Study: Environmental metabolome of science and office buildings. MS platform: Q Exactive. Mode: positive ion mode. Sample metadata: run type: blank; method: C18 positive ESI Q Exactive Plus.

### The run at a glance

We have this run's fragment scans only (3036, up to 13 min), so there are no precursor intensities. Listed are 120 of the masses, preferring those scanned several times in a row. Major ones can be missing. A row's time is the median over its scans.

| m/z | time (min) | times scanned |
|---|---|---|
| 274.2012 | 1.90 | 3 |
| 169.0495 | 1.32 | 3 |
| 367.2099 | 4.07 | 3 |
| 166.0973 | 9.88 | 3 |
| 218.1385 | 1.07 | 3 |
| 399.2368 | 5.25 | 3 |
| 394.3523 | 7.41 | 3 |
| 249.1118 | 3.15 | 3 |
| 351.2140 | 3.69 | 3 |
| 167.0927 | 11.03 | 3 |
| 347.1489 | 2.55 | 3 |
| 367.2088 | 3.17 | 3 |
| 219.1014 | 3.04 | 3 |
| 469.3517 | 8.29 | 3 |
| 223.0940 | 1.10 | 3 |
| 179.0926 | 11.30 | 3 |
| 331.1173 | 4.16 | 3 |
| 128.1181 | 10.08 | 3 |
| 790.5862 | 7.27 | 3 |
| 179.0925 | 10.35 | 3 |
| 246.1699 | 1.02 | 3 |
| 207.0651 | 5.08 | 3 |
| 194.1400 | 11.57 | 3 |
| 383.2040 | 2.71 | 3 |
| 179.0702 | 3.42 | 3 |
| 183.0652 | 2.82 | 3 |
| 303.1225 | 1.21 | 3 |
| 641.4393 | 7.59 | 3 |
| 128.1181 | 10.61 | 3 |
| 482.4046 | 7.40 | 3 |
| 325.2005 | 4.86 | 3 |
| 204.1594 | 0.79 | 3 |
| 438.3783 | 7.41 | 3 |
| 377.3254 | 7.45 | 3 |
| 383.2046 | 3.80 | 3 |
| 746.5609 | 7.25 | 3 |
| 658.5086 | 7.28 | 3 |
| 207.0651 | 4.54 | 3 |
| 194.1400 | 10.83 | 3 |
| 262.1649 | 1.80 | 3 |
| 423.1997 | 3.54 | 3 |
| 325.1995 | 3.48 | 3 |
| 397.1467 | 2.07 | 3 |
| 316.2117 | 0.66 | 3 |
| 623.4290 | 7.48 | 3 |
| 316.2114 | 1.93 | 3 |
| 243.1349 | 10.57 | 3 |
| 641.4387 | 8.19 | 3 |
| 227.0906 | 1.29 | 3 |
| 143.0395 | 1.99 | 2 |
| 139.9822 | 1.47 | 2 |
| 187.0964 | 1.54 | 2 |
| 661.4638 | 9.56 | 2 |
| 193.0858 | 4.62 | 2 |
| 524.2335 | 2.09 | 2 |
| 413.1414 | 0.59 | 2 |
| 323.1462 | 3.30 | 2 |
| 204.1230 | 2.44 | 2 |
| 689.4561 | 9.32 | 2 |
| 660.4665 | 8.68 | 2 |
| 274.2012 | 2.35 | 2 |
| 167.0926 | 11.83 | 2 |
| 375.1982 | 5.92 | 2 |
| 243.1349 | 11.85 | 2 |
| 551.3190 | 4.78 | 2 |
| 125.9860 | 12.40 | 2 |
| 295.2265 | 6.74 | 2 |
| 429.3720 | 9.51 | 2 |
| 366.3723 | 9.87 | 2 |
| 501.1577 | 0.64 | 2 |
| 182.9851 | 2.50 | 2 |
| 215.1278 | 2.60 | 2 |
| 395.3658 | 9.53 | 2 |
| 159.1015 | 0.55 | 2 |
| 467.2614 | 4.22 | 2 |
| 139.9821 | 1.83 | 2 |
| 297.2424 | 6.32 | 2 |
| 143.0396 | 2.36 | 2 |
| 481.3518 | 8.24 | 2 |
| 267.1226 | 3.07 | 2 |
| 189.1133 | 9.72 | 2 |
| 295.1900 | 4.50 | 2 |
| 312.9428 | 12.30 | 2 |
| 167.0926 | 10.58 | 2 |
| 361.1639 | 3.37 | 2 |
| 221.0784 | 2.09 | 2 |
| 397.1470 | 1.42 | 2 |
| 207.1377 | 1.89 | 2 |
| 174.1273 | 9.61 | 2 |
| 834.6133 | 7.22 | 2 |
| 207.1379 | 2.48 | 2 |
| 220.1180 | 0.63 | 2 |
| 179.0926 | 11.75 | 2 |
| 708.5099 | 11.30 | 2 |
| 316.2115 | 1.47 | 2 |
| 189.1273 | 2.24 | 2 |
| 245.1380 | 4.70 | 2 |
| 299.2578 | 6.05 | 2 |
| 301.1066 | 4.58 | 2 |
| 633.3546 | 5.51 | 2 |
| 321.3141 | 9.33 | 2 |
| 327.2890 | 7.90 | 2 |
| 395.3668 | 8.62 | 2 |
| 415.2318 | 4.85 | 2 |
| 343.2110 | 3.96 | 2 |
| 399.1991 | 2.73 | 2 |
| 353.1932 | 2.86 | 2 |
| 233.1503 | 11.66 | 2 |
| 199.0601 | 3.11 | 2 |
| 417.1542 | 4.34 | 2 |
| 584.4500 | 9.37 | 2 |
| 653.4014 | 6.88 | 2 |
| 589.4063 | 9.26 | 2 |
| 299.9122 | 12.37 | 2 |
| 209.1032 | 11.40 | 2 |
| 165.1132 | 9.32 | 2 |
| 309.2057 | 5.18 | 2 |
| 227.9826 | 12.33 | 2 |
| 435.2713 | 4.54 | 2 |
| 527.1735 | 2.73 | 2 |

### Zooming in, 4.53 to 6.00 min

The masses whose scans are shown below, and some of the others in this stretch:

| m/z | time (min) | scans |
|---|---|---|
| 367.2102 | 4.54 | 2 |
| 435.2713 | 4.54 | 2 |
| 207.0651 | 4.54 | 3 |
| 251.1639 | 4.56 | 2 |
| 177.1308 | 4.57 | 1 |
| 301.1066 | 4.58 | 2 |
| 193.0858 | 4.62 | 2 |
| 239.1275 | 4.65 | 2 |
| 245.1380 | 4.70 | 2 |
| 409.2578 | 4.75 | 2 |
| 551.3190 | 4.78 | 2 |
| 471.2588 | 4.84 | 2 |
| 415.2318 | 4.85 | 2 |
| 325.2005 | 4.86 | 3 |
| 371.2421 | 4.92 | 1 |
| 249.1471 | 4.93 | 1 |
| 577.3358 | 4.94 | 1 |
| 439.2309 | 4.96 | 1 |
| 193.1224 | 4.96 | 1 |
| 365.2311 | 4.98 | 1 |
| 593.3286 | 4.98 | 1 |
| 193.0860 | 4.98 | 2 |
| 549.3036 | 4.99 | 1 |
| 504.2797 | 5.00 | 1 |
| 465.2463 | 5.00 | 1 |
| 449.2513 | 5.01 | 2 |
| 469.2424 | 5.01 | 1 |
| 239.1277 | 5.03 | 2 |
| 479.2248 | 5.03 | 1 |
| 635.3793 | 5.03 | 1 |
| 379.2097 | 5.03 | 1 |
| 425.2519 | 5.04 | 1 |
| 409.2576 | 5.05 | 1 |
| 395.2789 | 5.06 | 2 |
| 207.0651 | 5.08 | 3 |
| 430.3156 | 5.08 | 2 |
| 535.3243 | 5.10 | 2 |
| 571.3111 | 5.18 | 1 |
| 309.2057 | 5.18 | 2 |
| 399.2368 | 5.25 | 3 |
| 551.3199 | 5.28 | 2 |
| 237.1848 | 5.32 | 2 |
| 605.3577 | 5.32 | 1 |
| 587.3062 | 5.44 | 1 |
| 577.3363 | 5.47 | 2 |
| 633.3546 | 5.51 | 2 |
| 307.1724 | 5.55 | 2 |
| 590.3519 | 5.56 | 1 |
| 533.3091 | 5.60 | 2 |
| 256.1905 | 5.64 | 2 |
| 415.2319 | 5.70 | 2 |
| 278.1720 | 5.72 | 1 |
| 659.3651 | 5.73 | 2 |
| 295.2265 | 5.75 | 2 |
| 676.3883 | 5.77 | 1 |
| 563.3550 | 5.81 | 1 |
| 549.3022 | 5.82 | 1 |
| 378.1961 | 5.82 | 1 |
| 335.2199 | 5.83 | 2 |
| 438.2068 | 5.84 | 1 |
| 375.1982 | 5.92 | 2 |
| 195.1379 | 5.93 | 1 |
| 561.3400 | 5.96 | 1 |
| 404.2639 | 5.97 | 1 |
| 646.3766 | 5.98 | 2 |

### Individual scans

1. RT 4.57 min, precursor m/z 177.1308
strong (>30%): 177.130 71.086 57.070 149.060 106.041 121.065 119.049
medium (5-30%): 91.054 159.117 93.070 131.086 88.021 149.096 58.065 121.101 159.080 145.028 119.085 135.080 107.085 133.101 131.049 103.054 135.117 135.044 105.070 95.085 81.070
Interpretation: Ion formula probably C9H21OS+. This spectrum alone may not be enough to confirm it.

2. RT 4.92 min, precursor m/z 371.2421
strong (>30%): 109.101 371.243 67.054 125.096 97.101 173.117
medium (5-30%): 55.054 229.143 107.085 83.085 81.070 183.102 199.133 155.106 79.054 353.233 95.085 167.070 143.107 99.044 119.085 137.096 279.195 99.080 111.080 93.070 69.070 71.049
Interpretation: C20H35O6+; most likely C20H34O6 as [M+H]+. No structure assigned. A better scan would help confirm this. (p = 0.75).
Peak assignments: 55.054 C4H7+; 67.054 C5H7+; 69.070 C5H9+; 71.049 C4H7O+; 79.054 C6H7+; 81.070 C6H9+; 83.085 C6H11+; 93.070 C7H9+; 95.085 C7H11+; 97.101 C7H13+; 99.044 C5H7O2+; 99.080 C6H11O+; 107.085 C8H11+; 109.101 C8H13+; 111.080 C7H11O+; 119.085 C9H11+; 137.096 C9H13O+; 143.107 C8H15O2+; 155.106 C9H15O2+; 167.070 C9H11O3+; 173.117 C9H17O3+; 183.102 C10H15O3+; 199.133 C11H19O3+; 229.143 C12H21O4+; 279.195 C17H27O3+; 353.233 C20H33O5+; 371.243 precursor

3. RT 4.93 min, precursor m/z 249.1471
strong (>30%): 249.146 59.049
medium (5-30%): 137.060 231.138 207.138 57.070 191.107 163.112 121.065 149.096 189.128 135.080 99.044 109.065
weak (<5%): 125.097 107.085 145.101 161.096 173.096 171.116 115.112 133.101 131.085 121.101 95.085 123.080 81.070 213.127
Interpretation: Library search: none. No formula scored well. Mass differences fit C2H2O to 207.138. Fragments with one fitting formula: 171.116 C13H15+, 163.112 C11H15O+, 149.096 C10H13O+, 145.101 C11H13+, 137.060 C8H9O2+, 135.080 C9H11O+, 133.101 C10H13+, 131.085 C10H11+, 121.065 C8H9O+, 115.112 C7H15O+, 109.065 C7H9O+, 107.085 C8H11+, 99.044 C5H7O2+, 95.085 C7H11+, 81.070 C6H9+, 59.049 C3H7O+, 57.070 C4H9+.

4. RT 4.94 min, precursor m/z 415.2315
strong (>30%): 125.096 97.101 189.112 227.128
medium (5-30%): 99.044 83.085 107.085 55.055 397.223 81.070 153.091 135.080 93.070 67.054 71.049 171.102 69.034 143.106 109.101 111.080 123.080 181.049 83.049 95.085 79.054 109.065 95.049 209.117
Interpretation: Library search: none. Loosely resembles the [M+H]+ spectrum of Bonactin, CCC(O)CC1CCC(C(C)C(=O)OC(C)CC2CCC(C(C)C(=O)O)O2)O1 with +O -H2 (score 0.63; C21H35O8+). Formula candidates: C21H35O8+, score 0.81. If C21H35O8+: fragment formulas: 397.223 C21H33O7+, 227.128 C12H19O4+, 209.117 C12H17O3+, 189.112 C9H17O4+, 181.049 C9H9O4+, 171.102 C9H15O3+, 153.091 C9H13O2+, 143.106 C8H15O2+, 135.080 C9H11O+, 111.080 C7H11O+, 109.101 C8H13+, 109.065 C7H9O+, 107.085 C8H11+, 99.044 C5H7O2+, 97.101 C7H13+, 95.085 C7H11+, 95.049 C6H7O+, 93.070 C7H9+, 83.085 C6H11+, 83.049 C5H7O+, 81.070 C6H9+, 79.054 C6H7+, 71.049 C4H7O+, 69.034 C4H5O+, 67.054 C5H7+, 55.055 C4H7+.

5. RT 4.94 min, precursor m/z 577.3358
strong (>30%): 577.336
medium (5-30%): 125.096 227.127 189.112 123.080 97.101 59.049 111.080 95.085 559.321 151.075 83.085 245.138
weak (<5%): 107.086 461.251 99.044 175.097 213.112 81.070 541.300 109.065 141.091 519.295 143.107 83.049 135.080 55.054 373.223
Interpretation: Ion formula probably C30H50NaO9+. A better scan would help confirm this. (p = 0.67).
Peak assignments: 55.054 C4H7+; 59.049 C3H7O+; 81.070 C6H9+; 83.049 C5H7O+; 83.085 C6H11+; 95.085 C7H11+; 97.101 C7H13+; 99.044 C5H7O2+; 107.086 C8H11+; 109.065 C7H9O+; 111.080 C7H11O+; 135.080 C9H11O+; 141.091 C8H13O2+; 143.107 C8H15O2+; 151.075 C9H11O2+; 175.097 C8H15O4+; 189.112 C9H17O4+; 213.112 C11H17O4+; 227.127 C12H19O4+; 245.138 C12H21O5+; 461.251 C24H38NaO7+; 577.336 precursor

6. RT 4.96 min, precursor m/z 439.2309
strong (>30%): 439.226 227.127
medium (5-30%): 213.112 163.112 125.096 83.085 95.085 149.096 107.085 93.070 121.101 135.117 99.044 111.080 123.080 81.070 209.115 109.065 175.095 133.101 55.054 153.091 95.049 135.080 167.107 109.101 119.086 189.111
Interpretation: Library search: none. Formula candidates: C23H35O8+, score 0.19. Fragments with one fitting formula: 167.107 C10H15O2+, 163.112 C11H15O+, 149.096 C10H13O+, 135.117 C10H15+, 135.080 C9H11O+, 133.101 C10H13+, 119.086 C9H11+, 111.080 C7H11O+, 109.101 C8H13+, 109.065 C7H9O+, 107.085 C8H11+, 99.044 C5H7O2+, 95.085 C7H11+, 95.049 C6H7O+, 93.070 C7H9+, 83.085 C6H11+, 81.070 C6H9+, 55.054 C4H7+.

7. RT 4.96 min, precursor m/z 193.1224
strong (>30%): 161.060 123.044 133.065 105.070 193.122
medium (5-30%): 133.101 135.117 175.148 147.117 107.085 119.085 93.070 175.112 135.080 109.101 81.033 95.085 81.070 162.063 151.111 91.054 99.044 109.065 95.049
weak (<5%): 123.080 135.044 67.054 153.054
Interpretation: The ion is C12H17O2+. (p = 1.00).
Peak assignments: 67.054 C5H7+; 81.033 C5H5O+; 81.070 C6H9+; 91.054 C7H7+; 93.070 C7H9+; 95.049 C6H7O+; 95.085 C7H11+; 99.044 C5H7O2+; 105.070 C8H9+; 107.085 C8H11+; 109.065 C7H9O+; 109.101 C8H13+; 119.085 C9H11+; 123.044 C7H7O2+; 133.065 C9H9O+; 133.101 C10H13+; 135.044 C8H7O2+; 135.080 C9H11O+; 135.117 C10H15+; 147.117 C11H15+; 151.111 C10H15O+; 175.112 C12H15O+; 193.122 precursor

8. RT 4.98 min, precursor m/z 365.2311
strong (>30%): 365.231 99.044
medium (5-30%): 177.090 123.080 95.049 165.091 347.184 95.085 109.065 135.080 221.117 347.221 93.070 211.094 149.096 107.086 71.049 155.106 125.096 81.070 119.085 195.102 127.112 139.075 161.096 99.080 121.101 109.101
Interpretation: Ion formula probably C21H33O5+. (p = 0.81).
Peak assignments: 71.049 C4H7O+; 81.070 C6H9+; 93.070 C7H9+; 95.049 C6H7O+; 95.085 C7H11+; 99.044 C5H7O2+; 99.080 C6H11O+; 107.086 C8H11+; 109.065 C7H9O+; 109.101 C8H13+; 119.085 C9H11+; 127.112 C8H15O+; 135.080 C9H11O+; 139.075 C8H11O2+; 149.096 C10H13O+; 155.106 C9H15O2+; 161.096 C11H13O+; 165.091 C10H13O2+; 195.102 C11H15O3+; 221.117 C13H17O3+; 347.221 C21H31O4+; 365.231 precursor

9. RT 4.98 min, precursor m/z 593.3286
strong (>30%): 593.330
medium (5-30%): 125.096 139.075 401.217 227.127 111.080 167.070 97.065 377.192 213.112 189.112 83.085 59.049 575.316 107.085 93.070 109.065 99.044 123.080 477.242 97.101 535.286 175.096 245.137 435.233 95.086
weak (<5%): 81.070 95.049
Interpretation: Ion formula probably C30H50NaO10+. A better scan would help confirm this. (p = 0.75).
Peak assignments: 59.049 C3H7O+; 81.070 C6H9+; 83.085 C6H11+; 93.070 C7H9+; 95.049 C6H7O+; 95.086 C7H11+; 97.065 C6H9O+; 97.101 C7H13+; 99.044 C5H7O2+; 107.085 C8H11+; 109.065 C7H9O+; 111.080 C7H11O+; 139.075 C8H11O2+; 167.070 C9H11O3+; 175.096 C8H15O4+; 189.112 C9H17O4+; 213.112 C11H17O4+; 227.127 C12H19O4+; 245.137 C12H21O5+; 377.192 C19H30NaO6+; 401.217 C20H33O8+; 535.286 C27H44NaO9+; 593.330 precursor

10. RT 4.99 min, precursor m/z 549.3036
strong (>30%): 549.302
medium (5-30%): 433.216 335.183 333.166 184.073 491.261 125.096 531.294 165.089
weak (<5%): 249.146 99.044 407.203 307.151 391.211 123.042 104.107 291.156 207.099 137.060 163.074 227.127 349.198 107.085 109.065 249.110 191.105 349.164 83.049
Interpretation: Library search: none. No formula scored well. Mass differences fit H2O to 531.294. Fragments with one fitting formula: 137.060 C8H9O2+, 109.065 C7H9O+, 107.085 C8H11+, 104.107 C5H14NO+, 99.044 C5H7O2+, 83.049 C5H7O+. Commonly read as 104.107 (choline), though other structures fit.

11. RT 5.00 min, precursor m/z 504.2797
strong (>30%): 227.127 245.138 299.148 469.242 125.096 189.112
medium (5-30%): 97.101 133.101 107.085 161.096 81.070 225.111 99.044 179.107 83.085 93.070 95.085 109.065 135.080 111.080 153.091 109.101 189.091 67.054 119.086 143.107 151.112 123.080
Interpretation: Ion formula probably C24H42NO10+.
Peak assignments: 67.054 C5H7+; 81.070 C6H9+; 83.085 C6H11+; 93.070 C7H9+; 95.085 C7H11+; 97.101 C7H13+; 99.044 C5H7O2+; 107.085 C8H11+; 109.065 C7H9O+; 109.101 C8H13+; 111.080 C7H11O+; 119.086 C9H11+; 133.101 C10H13+; 135.080 C9H11O+; 143.107 C8H15O2+; 151.112 C10H15O+; 153.091 C9H13O2+; 161.096 C11H13O+; 179.107 C11H15O2+; 189.091 C12H13O2+; 189.112 C9H17O4+; 225.111 C12H17O4+; 227.127 C12H19O4+; 245.138 C12H21O5+; 299.148 C15H23O6+; 469.242 C24H37O9+

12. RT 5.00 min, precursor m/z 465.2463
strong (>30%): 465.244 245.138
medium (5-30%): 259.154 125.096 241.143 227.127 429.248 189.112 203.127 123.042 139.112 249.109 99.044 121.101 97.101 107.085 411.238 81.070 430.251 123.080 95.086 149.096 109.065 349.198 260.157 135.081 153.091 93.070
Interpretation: Ion formula probably C23H38NaO8+. (p = 0.56).
Peak assignments: 81.070 C6H9+; 93.070 C7H9+; 95.086 C7H11+; 97.101 C7H13+; 99.044 C5H7O2+; 107.085 C8H11+; 109.065 C7H9O+; 123.042 C5H8NaO2+; 135.081 C9H11O+; 139.112 C9H15O+; 149.096 C10H13O+; 153.091 C9H13O2+; 189.112 C9H17O4+; 203.127 C10H19O4+; 227.127 C12H19O4+; 241.143 C13H21O4+; 245.138 C12H21O5+; 249.109 C12H18NaO4+; 259.154 C13H23O5+; 349.198 C18H30NaO5+; 411.238 C22H35O7+; 429.248 C22H37O8+; 465.244 precursor

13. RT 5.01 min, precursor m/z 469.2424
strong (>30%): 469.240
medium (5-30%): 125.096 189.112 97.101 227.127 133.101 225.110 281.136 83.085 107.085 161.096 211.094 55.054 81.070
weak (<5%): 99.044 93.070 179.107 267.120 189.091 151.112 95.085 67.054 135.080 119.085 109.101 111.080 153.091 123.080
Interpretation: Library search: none. No formula scored well. Fragments with one fitting formula: 151.112 C10H15O+, 135.080 C9H11O+, 133.101 C10H13+, 119.085 C9H11+, 111.080 C7H11O+, 109.101 C8H13+, 107.085 C8H11+, 99.044 C5H7O2+, 97.101 C7H13+, 95.085 C7H11+, 93.070 C7H9+, 83.085 C6H11+, 81.070 C6H9+, 67.054 C5H7+, 55.054 C4H7+.

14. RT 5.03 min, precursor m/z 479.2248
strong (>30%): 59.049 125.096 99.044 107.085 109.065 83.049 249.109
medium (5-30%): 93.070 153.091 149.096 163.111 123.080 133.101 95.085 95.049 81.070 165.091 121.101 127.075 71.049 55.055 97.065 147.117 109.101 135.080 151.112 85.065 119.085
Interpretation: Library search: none. Formula candidates: C23H36NaO9+, score 0.29; C29H35O4S+, score 0.18. Fragments with one fitting formula: 163.111 C11H15O+, 151.112 C10H15O+, 149.096 C10H13O+, 147.117 C11H15+, 135.080 C9H11O+, 133.101 C10H13+, 127.075 C7H11O2+, 119.085 C9H11+, 109.101 C8H13+, 109.065 C7H9O+, 107.085 C8H11+, 99.044 C5H7O2+, 97.065 C6H9O+, 95.085 C7H11+, 95.049 C6H7O+, 93.070 C7H9+, 85.065 C5H9O+, 83.049 C5H7O+, 81.070 C6H9+, 71.049 C4H7O+, 59.049 C3H7O+, 55.055 C4H7+.

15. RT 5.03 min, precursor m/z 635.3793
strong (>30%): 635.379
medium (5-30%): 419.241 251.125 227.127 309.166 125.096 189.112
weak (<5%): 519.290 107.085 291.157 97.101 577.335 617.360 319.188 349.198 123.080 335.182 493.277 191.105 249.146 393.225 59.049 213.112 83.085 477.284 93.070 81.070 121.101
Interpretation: C35H55O10+; most likely C35H54O10 as [M+H]+. No structure assigned. A better scan would help confirm this. (p = 0.74).
Peak assignments: 59.049 C3H7O+; 81.070 C6H9+; 83.085 C6H11+; 93.070 C7H9+; 97.101 C7H13+; 107.085 C8H11+; 189.112 C9H17O4+; 213.112 C11H17O4+; 227.127 C12H19O4+; 419.241 C24H35O6+; 477.284 C27H41O7+; 577.335 C32H49O9+; 635.379 precursor
Possible structures for C35H54O10 [M+H]+ (probability): C=C(C)C1CCC(C)=CC1c1c(OC(=O)COCCOCCOC)cc(CCCCC)cc1OC(=O)COCCOCCOC (31%); none of these (69%)

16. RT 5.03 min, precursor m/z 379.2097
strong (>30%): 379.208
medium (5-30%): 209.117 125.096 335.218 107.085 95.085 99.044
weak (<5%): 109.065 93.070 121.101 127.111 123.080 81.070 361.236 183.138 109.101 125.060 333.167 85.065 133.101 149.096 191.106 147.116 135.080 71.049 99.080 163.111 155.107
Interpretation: Ion formula probably C19H32NaO6+. This ion alone may not settle the call. (p = 0.57).
Peak assignments: 71.049 C4H7O+; 81.070 C6H9+; 85.065 C5H9O+; 93.070 C7H9+; 95.085 C7H11+; 99.044 C5H7O2+; 99.080 C6H11O+; 107.085 C8H11+; 109.065 C7H9O+; 109.101 C8H13+; 125.060 C7H9O2+; 127.111 C8H15O+; 133.101 C10H13+; 135.080 C9H11O+; 147.116 C11H15+; 149.096 C10H13O+; 155.107 C9H15O2+; 163.111 C11H15O+; 183.138 C11H19O2+; 191.106 C12H15O2+; 209.117 C12H17O3+; 333.167 C17H26NaO5+; 335.218 C18H32NaO4+; 379.208 precursor

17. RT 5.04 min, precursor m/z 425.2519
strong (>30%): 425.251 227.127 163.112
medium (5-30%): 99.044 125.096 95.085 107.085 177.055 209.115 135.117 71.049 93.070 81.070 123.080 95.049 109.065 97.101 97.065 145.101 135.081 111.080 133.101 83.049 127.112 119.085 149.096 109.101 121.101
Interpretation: C21H38NaO7+; most likely C21H38O7 as [M+Na]+. No structure assigned. A better scan would help confirm this. (p = 0.70).
Peak assignments: 71.049 C4H7O+; 81.070 C6H9+; 83.049 C5H7O+; 93.070 C7H9+; 95.049 C6H7O+; 95.085 C7H11+; 97.065 C6H9O+; 97.101 C7H13+; 99.044 C5H7O2+; 107.085 C8H11+; 109.065 C7H9O+; 109.101 C8H13+; 111.080 C7H11O+; 119.085 C9H11+; 127.112 C8H15O+; 133.101 C10H13+; 135.081 C9H11O+; 135.117 C10H15+; 145.101 C11H13+; 149.096 C10H13O+; 163.112 C11H15O+; 177.055 C10H9O3+; 209.115 C10H18NaO3+; 227.127 C12H19O4+; 425.251 precursor

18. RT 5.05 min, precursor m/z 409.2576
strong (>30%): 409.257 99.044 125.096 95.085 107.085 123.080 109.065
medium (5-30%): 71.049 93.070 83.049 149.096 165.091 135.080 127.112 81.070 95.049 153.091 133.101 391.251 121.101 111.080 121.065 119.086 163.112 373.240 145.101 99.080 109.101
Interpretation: Ion formula probably C23H37O6+. This ion alone may not settle the call. (p = 0.55).
Peak assignments: 71.049 C4H7O+; 81.070 C6H9+; 83.049 C5H7O+; 93.070 C7H9+; 95.049 C6H7O+; 95.085 C7H11+; 99.044 C5H7O2+; 99.080 C6H11O+; 107.085 C8H11+; 109.065 C7H9O+; 109.101 C8H13+; 111.080 C7H11O+; 119.086 C9H11+; 121.065 C8H9O+; 127.112 C8H15O+; 133.101 C10H13+; 135.080 C9H11O+; 145.101 C11H13+; 149.096 C10H13O+; 153.091 C9H13O2+; 163.112 C11H15O+; 165.091 C10H13O2+; 409.257 precursor

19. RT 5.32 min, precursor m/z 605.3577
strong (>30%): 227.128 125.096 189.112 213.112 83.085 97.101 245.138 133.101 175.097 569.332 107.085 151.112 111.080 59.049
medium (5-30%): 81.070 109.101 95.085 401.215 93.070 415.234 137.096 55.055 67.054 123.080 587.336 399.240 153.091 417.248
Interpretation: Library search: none. Formula candidates: C36H49N2O6+, score 0.45. Fragments with one fitting formula: 151.112 C10H15O+, 137.096 C9H13O+, 133.101 C10H13+, 111.080 C7H11O+, 109.101 C8H13+, 107.085 C8H11+, 97.101 C7H13+, 95.085 C7H11+, 93.070 C7H9+, 83.085 C6H11+, 81.070 C6H9+, 67.054 C5H7+, 59.049 C3H7O+, 55.055 C4H7+.

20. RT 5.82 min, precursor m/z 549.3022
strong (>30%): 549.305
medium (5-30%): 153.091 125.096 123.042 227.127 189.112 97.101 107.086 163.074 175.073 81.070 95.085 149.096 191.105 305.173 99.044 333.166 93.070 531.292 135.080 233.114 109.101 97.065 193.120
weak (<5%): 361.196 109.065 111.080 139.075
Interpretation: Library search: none. No formula scored well. Mass differences fit H2O to 531.292. Fragments with one fitting formula: 149.096 C10H13O+, 135.080 C9H11O+, 111.080 C7H11O+, 109.101 C8H13+, 109.065 C7H9O+, 107.086 C8H11+, 99.044 C5H7O2+, 97.101 C7H13+, 97.065 C6H9O+, 95.085 C7H11+, 93.070 C7H9+, 81.070 C6H9+.

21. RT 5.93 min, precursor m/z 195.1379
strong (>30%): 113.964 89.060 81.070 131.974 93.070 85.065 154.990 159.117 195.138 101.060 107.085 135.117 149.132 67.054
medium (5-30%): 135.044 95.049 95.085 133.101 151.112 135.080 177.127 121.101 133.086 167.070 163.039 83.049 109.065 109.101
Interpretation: C12H19O2+; most likely C12H18O2 as [M+H]+. No structure assigned. (p = 0.75).
Peak assignments: 67.054 C5H7+; 81.070 C6H9+; 83.049 C5H7O+; 85.065 C5H9O+; 93.070 C7H9+; 95.049 C6H7O+; 95.085 C7H11+; 101.060 C5H9O2+; 107.085 C8H11+; 109.065 C7H9O+; 109.101 C8H13+; 133.101 C10H13+; 135.080 C9H11O+; 135.117 C10H15+; 149.132 C11H17+; 151.112 C10H15O+; 159.117 C12H15+; 177.127 C12H17O+; 195.138 precursor

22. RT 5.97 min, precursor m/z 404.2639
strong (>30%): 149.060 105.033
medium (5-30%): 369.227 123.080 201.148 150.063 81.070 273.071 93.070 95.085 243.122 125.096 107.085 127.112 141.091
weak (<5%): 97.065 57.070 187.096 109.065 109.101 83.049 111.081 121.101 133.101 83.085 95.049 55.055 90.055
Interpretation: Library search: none. Formula candidates: C20H38NO7+, score 0.78. If right, neutral C20H34O7, [M+NH4]+. If C20H38NO7+: assigned ions: 369.227 C20H33O6+, 243.122 C12H19O5+, 201.148 C11H21O3+, 187.096 C9H15O4+, 149.060 C9H9O2+, 141.091 C8H13O2+, 127.112 C8H15O+, 109.101 C8H13+, 109.065 C7H9O+, 107.085 C8H11+, 105.033 C7H5O+, 97.065 C6H9O+, 95.085 C7H11+, 93.070 C7H9+, 81.070 C6H9+, 57.070 C4H9+. Mass differences fit H2O + NH3 to 369.227.

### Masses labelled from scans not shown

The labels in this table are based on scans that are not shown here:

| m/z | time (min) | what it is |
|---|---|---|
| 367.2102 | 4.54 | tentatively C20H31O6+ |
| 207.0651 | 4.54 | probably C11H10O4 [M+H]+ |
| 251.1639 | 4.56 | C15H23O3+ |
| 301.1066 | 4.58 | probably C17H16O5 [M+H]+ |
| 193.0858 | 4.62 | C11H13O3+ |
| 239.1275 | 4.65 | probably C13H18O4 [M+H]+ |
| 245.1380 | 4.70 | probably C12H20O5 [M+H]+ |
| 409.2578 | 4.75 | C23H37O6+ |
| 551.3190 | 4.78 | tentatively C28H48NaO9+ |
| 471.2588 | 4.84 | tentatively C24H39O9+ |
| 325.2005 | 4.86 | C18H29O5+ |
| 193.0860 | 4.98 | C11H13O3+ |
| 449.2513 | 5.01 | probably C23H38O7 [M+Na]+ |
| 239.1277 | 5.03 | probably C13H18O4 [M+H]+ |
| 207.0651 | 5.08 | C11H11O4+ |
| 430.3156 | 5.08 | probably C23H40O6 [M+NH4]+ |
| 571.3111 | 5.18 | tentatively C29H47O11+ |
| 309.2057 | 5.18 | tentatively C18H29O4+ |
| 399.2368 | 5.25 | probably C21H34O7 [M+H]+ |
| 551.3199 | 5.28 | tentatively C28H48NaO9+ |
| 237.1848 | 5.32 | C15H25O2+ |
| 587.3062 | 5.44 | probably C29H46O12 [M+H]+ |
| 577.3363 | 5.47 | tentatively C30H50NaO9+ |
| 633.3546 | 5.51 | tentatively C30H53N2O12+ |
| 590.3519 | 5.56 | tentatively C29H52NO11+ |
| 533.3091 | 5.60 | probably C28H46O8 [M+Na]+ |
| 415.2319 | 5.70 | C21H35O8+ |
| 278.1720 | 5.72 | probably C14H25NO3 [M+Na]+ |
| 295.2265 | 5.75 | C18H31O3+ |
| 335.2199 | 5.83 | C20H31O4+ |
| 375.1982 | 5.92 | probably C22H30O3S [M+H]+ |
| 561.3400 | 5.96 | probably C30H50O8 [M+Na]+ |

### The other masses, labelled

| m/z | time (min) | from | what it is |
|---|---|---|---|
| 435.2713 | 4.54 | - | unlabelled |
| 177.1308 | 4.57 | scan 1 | tentatively C9H21OS+ |
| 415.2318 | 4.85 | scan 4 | unlabelled |
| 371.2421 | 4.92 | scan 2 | probably C20H34O6 [M+H]+ |
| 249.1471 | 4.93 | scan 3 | unlabelled |
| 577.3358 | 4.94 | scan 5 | tentatively C30H50NaO9+ |
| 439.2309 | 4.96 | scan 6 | unlabelled |
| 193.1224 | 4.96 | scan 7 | C12H17O2+ |
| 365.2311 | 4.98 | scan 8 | tentatively C21H33O5+ |
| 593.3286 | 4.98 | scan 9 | tentatively C30H50NaO10+ |
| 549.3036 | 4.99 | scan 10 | unlabelled |
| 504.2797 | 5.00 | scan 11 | tentatively C24H42NO10+ |
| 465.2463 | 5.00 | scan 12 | tentatively C23H38NaO8+ |
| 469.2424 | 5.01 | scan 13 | unlabelled |
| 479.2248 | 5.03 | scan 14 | unlabelled |
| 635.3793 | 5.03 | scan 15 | probably C35H54O10 [M+H]+ |
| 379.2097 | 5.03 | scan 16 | tentatively C19H32NaO6+ |
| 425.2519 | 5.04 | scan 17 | probably C21H38O7 [M+Na]+ |
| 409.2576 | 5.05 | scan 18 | tentatively C23H37O6+ |
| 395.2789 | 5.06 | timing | probably [M+H-H2O]+ of the molecule that gives 430.3156 (C23H40O6) |
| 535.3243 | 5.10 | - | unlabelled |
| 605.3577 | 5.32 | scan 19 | unlabelled |
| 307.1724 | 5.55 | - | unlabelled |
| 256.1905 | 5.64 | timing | probably [M+H]+ of the molecule that gives 278.1720 (C14H25NO3) |
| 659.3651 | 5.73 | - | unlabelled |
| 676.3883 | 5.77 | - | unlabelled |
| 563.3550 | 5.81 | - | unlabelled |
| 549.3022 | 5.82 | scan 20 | unlabelled |
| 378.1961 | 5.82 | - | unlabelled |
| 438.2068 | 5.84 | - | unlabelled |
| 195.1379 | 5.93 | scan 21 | probably C12H18O2 [M+H]+ |
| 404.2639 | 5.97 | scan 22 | unlabelled |
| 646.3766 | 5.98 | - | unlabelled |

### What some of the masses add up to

- At 5.08 min, 2 masses probably come from one molecule, C23H40O6: 430.3156 [M+NH4]+ and 395.2789 [M+H-H2O]+.
- At 5.72 min, 2 masses probably come from one molecule, C14H25NO3: 278.1720 [M+Na]+ and 256.1905 [M+H]+.